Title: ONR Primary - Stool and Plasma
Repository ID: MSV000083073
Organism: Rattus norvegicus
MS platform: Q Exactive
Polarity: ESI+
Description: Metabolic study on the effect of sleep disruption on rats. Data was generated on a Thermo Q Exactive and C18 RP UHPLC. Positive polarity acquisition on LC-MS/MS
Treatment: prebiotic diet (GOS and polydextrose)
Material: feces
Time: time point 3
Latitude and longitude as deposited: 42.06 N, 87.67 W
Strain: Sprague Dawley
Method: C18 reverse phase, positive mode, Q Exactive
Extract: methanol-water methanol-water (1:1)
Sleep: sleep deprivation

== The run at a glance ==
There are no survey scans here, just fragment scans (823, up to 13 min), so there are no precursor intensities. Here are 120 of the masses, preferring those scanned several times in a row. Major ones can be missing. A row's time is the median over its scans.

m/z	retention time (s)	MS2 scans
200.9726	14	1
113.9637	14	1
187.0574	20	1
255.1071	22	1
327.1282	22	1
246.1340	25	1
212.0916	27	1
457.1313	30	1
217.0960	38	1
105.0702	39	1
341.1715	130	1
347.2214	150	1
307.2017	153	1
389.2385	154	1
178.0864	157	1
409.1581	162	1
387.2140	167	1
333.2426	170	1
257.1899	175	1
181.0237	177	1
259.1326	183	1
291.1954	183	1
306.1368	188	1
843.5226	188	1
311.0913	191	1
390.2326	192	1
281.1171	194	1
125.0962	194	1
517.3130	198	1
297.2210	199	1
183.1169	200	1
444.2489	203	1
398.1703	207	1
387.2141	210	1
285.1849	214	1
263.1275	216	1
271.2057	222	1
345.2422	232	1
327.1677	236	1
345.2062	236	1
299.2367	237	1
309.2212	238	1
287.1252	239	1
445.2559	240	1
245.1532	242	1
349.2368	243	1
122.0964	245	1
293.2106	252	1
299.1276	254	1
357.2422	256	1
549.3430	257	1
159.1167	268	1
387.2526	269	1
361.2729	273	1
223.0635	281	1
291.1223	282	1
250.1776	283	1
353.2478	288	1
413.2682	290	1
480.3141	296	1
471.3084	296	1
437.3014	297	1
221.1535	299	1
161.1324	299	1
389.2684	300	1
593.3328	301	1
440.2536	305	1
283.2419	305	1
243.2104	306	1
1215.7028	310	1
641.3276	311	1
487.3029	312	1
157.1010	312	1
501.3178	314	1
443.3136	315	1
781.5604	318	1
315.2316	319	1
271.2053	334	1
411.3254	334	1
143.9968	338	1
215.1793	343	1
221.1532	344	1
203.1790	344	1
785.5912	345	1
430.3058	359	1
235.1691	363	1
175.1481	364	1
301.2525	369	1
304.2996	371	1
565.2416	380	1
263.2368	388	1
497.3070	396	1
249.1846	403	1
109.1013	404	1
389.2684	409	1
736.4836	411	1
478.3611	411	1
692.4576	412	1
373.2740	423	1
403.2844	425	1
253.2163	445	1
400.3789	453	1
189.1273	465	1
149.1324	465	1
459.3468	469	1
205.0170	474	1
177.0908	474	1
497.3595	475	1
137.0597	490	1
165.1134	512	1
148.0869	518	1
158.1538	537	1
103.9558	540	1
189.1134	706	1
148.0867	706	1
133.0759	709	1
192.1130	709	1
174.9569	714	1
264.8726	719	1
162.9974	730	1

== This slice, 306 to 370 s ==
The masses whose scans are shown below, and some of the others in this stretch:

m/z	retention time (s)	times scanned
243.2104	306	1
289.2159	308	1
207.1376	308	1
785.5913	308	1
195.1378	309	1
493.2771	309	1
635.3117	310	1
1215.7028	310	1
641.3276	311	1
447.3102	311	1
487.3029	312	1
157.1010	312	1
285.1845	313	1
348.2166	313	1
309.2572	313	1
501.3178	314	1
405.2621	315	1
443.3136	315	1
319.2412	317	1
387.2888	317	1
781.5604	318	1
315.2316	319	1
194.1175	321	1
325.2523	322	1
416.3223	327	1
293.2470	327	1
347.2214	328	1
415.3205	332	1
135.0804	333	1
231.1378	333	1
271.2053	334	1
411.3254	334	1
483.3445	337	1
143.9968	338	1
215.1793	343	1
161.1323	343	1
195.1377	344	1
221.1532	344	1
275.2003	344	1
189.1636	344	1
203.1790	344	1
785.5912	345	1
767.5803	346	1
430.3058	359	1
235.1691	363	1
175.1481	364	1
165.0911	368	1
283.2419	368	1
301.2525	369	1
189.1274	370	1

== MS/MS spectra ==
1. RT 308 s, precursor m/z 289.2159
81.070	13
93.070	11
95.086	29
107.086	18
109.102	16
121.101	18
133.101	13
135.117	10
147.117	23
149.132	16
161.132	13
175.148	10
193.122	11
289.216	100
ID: The ion is C19H29O2+.
Peaks:
- 289.216 C19H29O2+ precursor
- 193.122 C12H17O2+ (C7H12 lost)
- 175.148 C13H19+
- 161.132 C12H17+
- 149.132 C11H17+
- 147.117 C11H15+
- 135.117 C10H15+
- 133.101 C10H13+
- 121.101 C9H13+
- 109.102 C8H13+
- 107.086 C8H11+
- 95.086 C7H11+
- 93.070 C7H9+
- 81.070 C6H9+

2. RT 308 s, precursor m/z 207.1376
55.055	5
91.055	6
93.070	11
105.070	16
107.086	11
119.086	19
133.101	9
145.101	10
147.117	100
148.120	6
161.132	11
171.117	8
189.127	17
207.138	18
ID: The ion is C13H19O2+.
Peaks:
- 207.138 C13H19O2+ precursor
- 189.127 C13H17O+ (H2O lost)
- 171.117 C13H15+ (2 H2O lost)
- 161.132 C12H17+ (CH2O2 lost)
- 147.117 C11H15+ (C2H4O2 lost)
- 145.101 C11H13+ (C2H6O2 lost)
- 133.101 C10H13+ (C3H6O2 lost)
- 119.086 C9H11+ (C4H8O2 lost)
- 107.086 C8H11+
- 105.070 C8H9+
- 93.070 C7H9+
- 91.055 C7H7+
- 55.055 C4H7+

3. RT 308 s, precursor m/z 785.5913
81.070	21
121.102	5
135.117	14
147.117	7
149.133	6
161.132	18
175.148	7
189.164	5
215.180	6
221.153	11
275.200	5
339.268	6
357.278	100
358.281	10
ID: The ion is C48H81O8+.
Peaks:
- 357.278 C24H37O2+
- 339.268 C24H35O+
- 275.200 C18H27O2+
- 221.153 C14H21O2+
- 215.180 C16H23+
- 189.164 C14H21+
- 175.148 C13H19+
- 161.132 C12H17+
- 149.133 C11H17+
- 147.117 C11H15+
- 135.117 C10H15+
- 121.102 C9H13+
- 81.070 C6H9+

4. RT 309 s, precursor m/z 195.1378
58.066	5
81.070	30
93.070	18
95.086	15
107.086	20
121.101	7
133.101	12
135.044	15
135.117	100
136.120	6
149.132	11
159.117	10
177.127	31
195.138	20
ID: The ion is C12H19O2+. Likely class: Lactones.
Peaks:
- 195.138 C12H19O2+ precursor
- 177.127 C12H17O+ (H2O lost)
- 159.117 C12H15+ (2 H2O lost)
- 149.132 C11H17+ (CH2O2 lost)
- 135.117 C10H15+ (C2H4O2 lost)
- 133.101 C10H13+ (C2H6O2 lost)
- 121.101 C9H13+ (C3H6O2 lost)
- 107.086 C8H11+ (C4H8O2 lost)
- 95.086 C7H11+
- 93.070 C7H9+
- 81.070 C6H9+

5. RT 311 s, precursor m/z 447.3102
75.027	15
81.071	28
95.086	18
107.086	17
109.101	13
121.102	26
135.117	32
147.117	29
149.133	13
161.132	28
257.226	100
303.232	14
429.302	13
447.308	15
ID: The ion is C27H43O5+.
Peaks:
- 447.308 C27H43O5+ precursor
- 303.232 C20H31O2+
- 257.226 C19H29+
- 161.132 C12H17+
- 149.133 C11H17+
- 147.117 C11H15+
- 135.117 C10H15+
- 121.102 C9H13+
- 109.101 C8H13+
- 107.086 C8H11+
- 95.086 C7H11+
- 81.071 C6H9+

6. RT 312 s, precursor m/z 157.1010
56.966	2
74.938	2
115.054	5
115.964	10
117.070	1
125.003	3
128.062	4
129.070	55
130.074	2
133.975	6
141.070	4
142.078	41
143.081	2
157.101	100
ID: The ion is C12H13+.
Peaks:
- 157.101 C12H13+ precursor
- 142.078 C11H10+•
- 141.070 C11H9+ (CH4 lost)
- 129.070 C10H9+ (C2H4 lost)
- 115.054 C9H7+ (C3H6 lost)

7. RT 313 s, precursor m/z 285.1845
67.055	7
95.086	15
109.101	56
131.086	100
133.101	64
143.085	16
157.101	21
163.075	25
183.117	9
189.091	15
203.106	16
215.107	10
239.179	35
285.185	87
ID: The ion is C19H25O2+.
Peaks:
- 285.185 C19H25O2+ precursor
- 239.179 C18H23+ (CH2O2 lost)
- 215.107 C14H15O2+ (C5H10 lost)
- 203.106 C13H15O2+ (C6H10 lost)
- 189.091 C12H13O2+ (C7H12 lost)
- 183.117 C14H15+
- 163.075 C10H11O2+
- 157.101 C12H13+
- 143.085 C11H11+
- 133.101 C10H13+
- 131.086 C10H11+
- 109.101 C8H13+
- 95.086 C7H11+
- 67.055 C5H7+

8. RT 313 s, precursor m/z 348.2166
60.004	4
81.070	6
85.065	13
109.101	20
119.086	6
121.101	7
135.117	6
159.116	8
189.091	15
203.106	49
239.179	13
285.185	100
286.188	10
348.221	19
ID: The ion is C20H30NO4+. Likely class: Prenol lipids.
Peaks:
- 348.221 C20H30NO4+ precursor
- 285.185 C19H25O2+ (CH5NO2 lost)
- 239.179 C18H23+
- 203.106 C13H15O2+
- 189.091 C12H13O2+
- 159.116 C12H15+
- 135.117 C10H15+
- 121.101 C9H13+
- 119.086 C9H11+
- 109.101 C8H13+
- 85.065 C5H9O+
- 81.070 C6H9+

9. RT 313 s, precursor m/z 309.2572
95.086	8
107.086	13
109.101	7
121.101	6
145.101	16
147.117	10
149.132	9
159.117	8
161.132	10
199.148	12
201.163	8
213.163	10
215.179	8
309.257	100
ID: The ion is C23H33+. Another ion of the same compound would help confirm this.
Peaks:
- 309.257 C23H33+ precursor
- 215.179 C16H23+ (C7H10 lost)
- 213.163 C16H21+ (C7H12 lost)
- 201.163 C15H21+
- 199.148 C15H19+
- 161.132 C12H17+
- 159.117 C12H15+
- 149.132 C11H17+
- 147.117 C11H15+
- 145.101 C11H13+
- 121.101 C9H13+
- 109.101 C8H13+
- 107.086 C8H11+
- 95.086 C7H11+

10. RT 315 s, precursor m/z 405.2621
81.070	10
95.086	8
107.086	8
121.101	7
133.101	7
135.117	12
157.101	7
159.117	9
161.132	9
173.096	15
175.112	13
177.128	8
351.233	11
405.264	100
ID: The ion is C24H37O5+. Likely class: Steroids and steroid derivatives.
Peaks:
- 405.264 C24H37O5+ precursor
- 351.233 C24H31O2+ (3 H2O lost)
- 177.128 C12H17O+
- 175.112 C12H15O+
- 173.096 C12H13O+
- 161.132 C12H17+
- 159.117 C12H15+
- 157.101 C12H13+
- 135.117 C10H15+
- 133.101 C10H13+
- 121.101 C9H13+
- 107.086 C8H11+
- 95.086 C7H11+
- 81.070 C6H9+

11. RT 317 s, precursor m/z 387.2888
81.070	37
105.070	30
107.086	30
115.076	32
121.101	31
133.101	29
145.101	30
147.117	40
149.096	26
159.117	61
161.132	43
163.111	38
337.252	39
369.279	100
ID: The ion is C25H39O3+. Likely class: Steroids and steroid derivatives.
Peaks:
- 369.279 C25H37O2+ (H2O lost)
- 163.111 C11H15O+
- 161.132 C12H17+
- 159.117 C12H15+
- 149.096 C10H13O+
- 147.117 C11H15+
- 145.101 C11H13+
- 133.101 C10H13+
- 121.101 C9H13+
- 115.076 C6H11O2+
- 107.086 C8H11+
- 105.070 C8H9+
- 81.070 C6H9+

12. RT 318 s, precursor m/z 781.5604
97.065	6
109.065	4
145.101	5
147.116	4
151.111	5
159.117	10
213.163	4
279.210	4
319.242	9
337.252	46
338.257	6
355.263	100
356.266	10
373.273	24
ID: The ion is C48H77O8+.
Peaks:
- 373.273 C24H37O3+
- 355.263 C24H35O2+
- 337.252 C24H33O+
- 319.242 C24H31+
- 279.210 C21H27+
- 213.163 C16H21+
- 159.117 C12H15+
- 151.111 C10H15O+
- 147.116 C11H15+
- 145.101 C11H13+
- 109.065 C7H9O+
- 97.065 C6H9O+

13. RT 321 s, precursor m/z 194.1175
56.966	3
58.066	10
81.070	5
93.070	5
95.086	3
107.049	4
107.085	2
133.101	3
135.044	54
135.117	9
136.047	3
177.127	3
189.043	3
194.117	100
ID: The ion is C11H16NO2+.
Peaks:
- 194.117 C11H16NO2+ precursor
- 135.117 C10H15+ (CHNO2 lost)
- 135.044 C8H7O2+ (C3H9N lost)
- 133.101 C10H13+ (CH3NO2 lost)
- 107.085 C8H11+ (C3H5NO2 lost)
- 107.049 C7H7O+ (C4H9NO lost)
- 95.086 C7H11+ (C4H5NO2 lost)
- 93.070 C7H9+
- 81.070 C6H9+
- 58.066 C3H8N+

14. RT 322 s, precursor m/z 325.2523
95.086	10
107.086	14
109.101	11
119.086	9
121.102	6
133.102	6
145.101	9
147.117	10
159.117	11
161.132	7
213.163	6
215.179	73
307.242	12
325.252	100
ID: The ion is C23H33O+.
Peaks:
- 325.252 C23H33O+ precursor
- 307.242 C23H31+ (H2O lost)
- 215.179 C16H23+
- 213.163 C16H21+
- 161.132 C12H17+
- 159.117 C12H15+
- 147.117 C11H15+
- 145.101 C11H13+
- 133.102 C10H13+
- 121.102 C9H13+
- 119.086 C9H11+
- 109.101 C8H13+
- 107.086 C8H11+
- 95.086 C7H11+

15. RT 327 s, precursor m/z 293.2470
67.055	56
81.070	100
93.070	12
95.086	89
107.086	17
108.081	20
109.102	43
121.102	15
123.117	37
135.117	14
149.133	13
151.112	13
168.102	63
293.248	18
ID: The ion is C19H33O2+.
Peaks:
- 293.248 C19H33O2+ precursor
- 151.112 C10H15O+
- 149.133 C11H17+
- 135.117 C10H15+
- 123.117 C9H15+
- 121.102 C9H13+
- 109.102 C8H13+
- 107.086 C8H11+
- 95.086 C7H11+
- 93.070 C7H9+
- 81.070 C6H9+
- 67.055 C5H7+

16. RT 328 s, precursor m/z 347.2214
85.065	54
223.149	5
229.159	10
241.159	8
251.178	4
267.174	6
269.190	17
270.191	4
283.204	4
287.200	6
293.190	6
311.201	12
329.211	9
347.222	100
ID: Likely formula C21H30O4 ([M+H]+, ion C21H31O4+). Likely class: Steroids and steroid derivatives.
Peaks:
- 347.222 C21H31O4+ precursor
- 329.211 C21H29O3+ (H2O lost)
- 311.201 C21H27O2+ (2 H2O lost)
- 293.190 C21H25O+ (3 H2O lost)
- 287.200 C19H27O2+ (C2H4O2 lost)
- 269.190 C19H25O+ (C2H6O3 lost)
- 267.174 C19H23O+
- 241.159 C17H21O+
- 229.159 C16H21O+
- 85.065 C5H9O+
Chance of each structure for C21H30O4 [M+H]+:
- CC(=O)C1CCC2C3=CC(=O)C4CC(O)CCC4(C)C3C(O)CC12C, p=9%
- CC(=O)C1CCC2C3=CC(=O)C4CC(O)C(O)CC4(C)C3CCC12C, p=6%
- CC(=O)C1CCC2C3C(=O)C=C4CC(O)CCC4(C)C3C(O)CC12C, p=5%
- CC(=O)C1CCC2C3CC(O)C4=CC(=O)CC(O)C4(C)C3CCC12C, p=4%
- something else, p=76%

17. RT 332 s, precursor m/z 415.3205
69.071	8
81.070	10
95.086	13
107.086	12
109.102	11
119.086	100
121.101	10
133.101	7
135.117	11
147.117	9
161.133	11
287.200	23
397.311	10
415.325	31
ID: The ion is C27H43O3+.
Peaks:
- 415.325 C27H43O3+ precursor
- 397.311 C27H41O2+ (H2O lost)
- 287.200 C19H27O2+
- 161.133 C12H17+
- 147.117 C11H15+
- 135.117 C10H15+
- 133.101 C10H13+
- 121.101 C9H13+
- 119.086 C9H11+
- 109.102 C8H13+
- 107.086 C8H11+
- 95.086 C7H11+
- 81.070 C6H9+
- 69.071 C5H9+

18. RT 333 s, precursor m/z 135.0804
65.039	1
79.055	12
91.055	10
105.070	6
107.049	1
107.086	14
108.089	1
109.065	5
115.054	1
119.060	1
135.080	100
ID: The ion is C9H11O+. Likely class: Benzene and substituted derivatives.
Peaks:
- 135.080 C9H11O+ precursor
- 109.065 C7H9O+ (C2H2 lost)
- 107.086 C8H11+ (CO lost)
- 105.070 C8H9+ (CH2O lost)
- 91.055 C7H7+ (C2H4O lost)
- 79.055 C6H7+ (C3H4O lost)
- 65.039 C5H5+ (C4H6O lost)

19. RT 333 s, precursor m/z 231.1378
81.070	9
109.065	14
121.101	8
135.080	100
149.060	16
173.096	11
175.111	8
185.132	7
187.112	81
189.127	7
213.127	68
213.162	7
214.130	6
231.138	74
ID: The ion is C15H19O2+.
Peaks:
- 231.138 C15H19O2+ precursor
- 213.127 C15H17O+ (H2O lost)
- 189.127 C13H17O+ (C2H2O lost)
- 187.112 C13H15O+ (C2H4O lost)
- 185.132 C14H17+ (CH2O2 lost)
- 173.096 C12H13O+ (C3H6O lost)
- 149.060 C9H9O2+ (C6H10 lost)
- 135.080 C9H11O+ (C6H8O lost)
- 121.101 C9H13+
- 109.065 C7H9O+
- 81.070 C6H9+

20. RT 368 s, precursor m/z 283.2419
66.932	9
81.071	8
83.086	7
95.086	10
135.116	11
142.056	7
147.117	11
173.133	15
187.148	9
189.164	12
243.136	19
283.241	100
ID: Best ion formula, uncertain: C21H31+.
Peaks:
- 283.241 C21H31+ precursor
- 189.164 C14H21+ (C7H10 lost)
- 187.148 C14H19+ (C7H12 lost)
- 173.133 C13H17+
- 147.117 C11H15+
- 135.116 C10H15+
- 95.086 C7H11+
- 83.086 C6H11+
- 81.071 C6H9+

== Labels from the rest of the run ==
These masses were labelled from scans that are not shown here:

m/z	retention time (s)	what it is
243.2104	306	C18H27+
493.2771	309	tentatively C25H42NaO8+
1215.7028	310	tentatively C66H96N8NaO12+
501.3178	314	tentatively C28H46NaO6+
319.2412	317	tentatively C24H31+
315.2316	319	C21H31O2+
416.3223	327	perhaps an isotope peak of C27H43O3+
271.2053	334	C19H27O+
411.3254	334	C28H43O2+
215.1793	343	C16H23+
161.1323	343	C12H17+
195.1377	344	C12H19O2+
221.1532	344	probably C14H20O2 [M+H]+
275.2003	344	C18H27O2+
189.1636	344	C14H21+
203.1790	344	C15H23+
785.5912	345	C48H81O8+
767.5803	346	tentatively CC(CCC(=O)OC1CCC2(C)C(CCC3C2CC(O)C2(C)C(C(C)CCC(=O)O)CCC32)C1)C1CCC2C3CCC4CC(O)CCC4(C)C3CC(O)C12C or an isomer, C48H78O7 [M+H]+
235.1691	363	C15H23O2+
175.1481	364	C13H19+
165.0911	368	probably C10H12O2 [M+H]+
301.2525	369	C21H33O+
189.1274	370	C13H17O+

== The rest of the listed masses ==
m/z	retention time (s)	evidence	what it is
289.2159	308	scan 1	C19H29O2+
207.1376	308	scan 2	C13H19O2+
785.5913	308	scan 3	C48H81O8+
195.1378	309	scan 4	C12H19O2+
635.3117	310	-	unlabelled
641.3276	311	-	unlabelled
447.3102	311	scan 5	C27H43O5+
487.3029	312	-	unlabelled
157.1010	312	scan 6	C12H13+
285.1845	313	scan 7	C19H25O2+
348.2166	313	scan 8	C20H30NO4+
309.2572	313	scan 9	probably C23H33+
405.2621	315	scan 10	C24H37O5+
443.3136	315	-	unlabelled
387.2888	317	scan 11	C25H39O3+
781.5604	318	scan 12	C48H77O8+
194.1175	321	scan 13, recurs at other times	C11H16NO2+ (perhaps background, or a peak's tail)
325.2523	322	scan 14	C23H33O+
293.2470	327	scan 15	C19H33O2+
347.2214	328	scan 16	probably C21H30O4 [M+H]+
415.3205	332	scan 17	C27H43O3+
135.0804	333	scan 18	C9H11O+
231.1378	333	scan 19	C15H19O2+
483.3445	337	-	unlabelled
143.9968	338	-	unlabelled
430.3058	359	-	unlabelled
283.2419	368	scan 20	tentatively C21H31+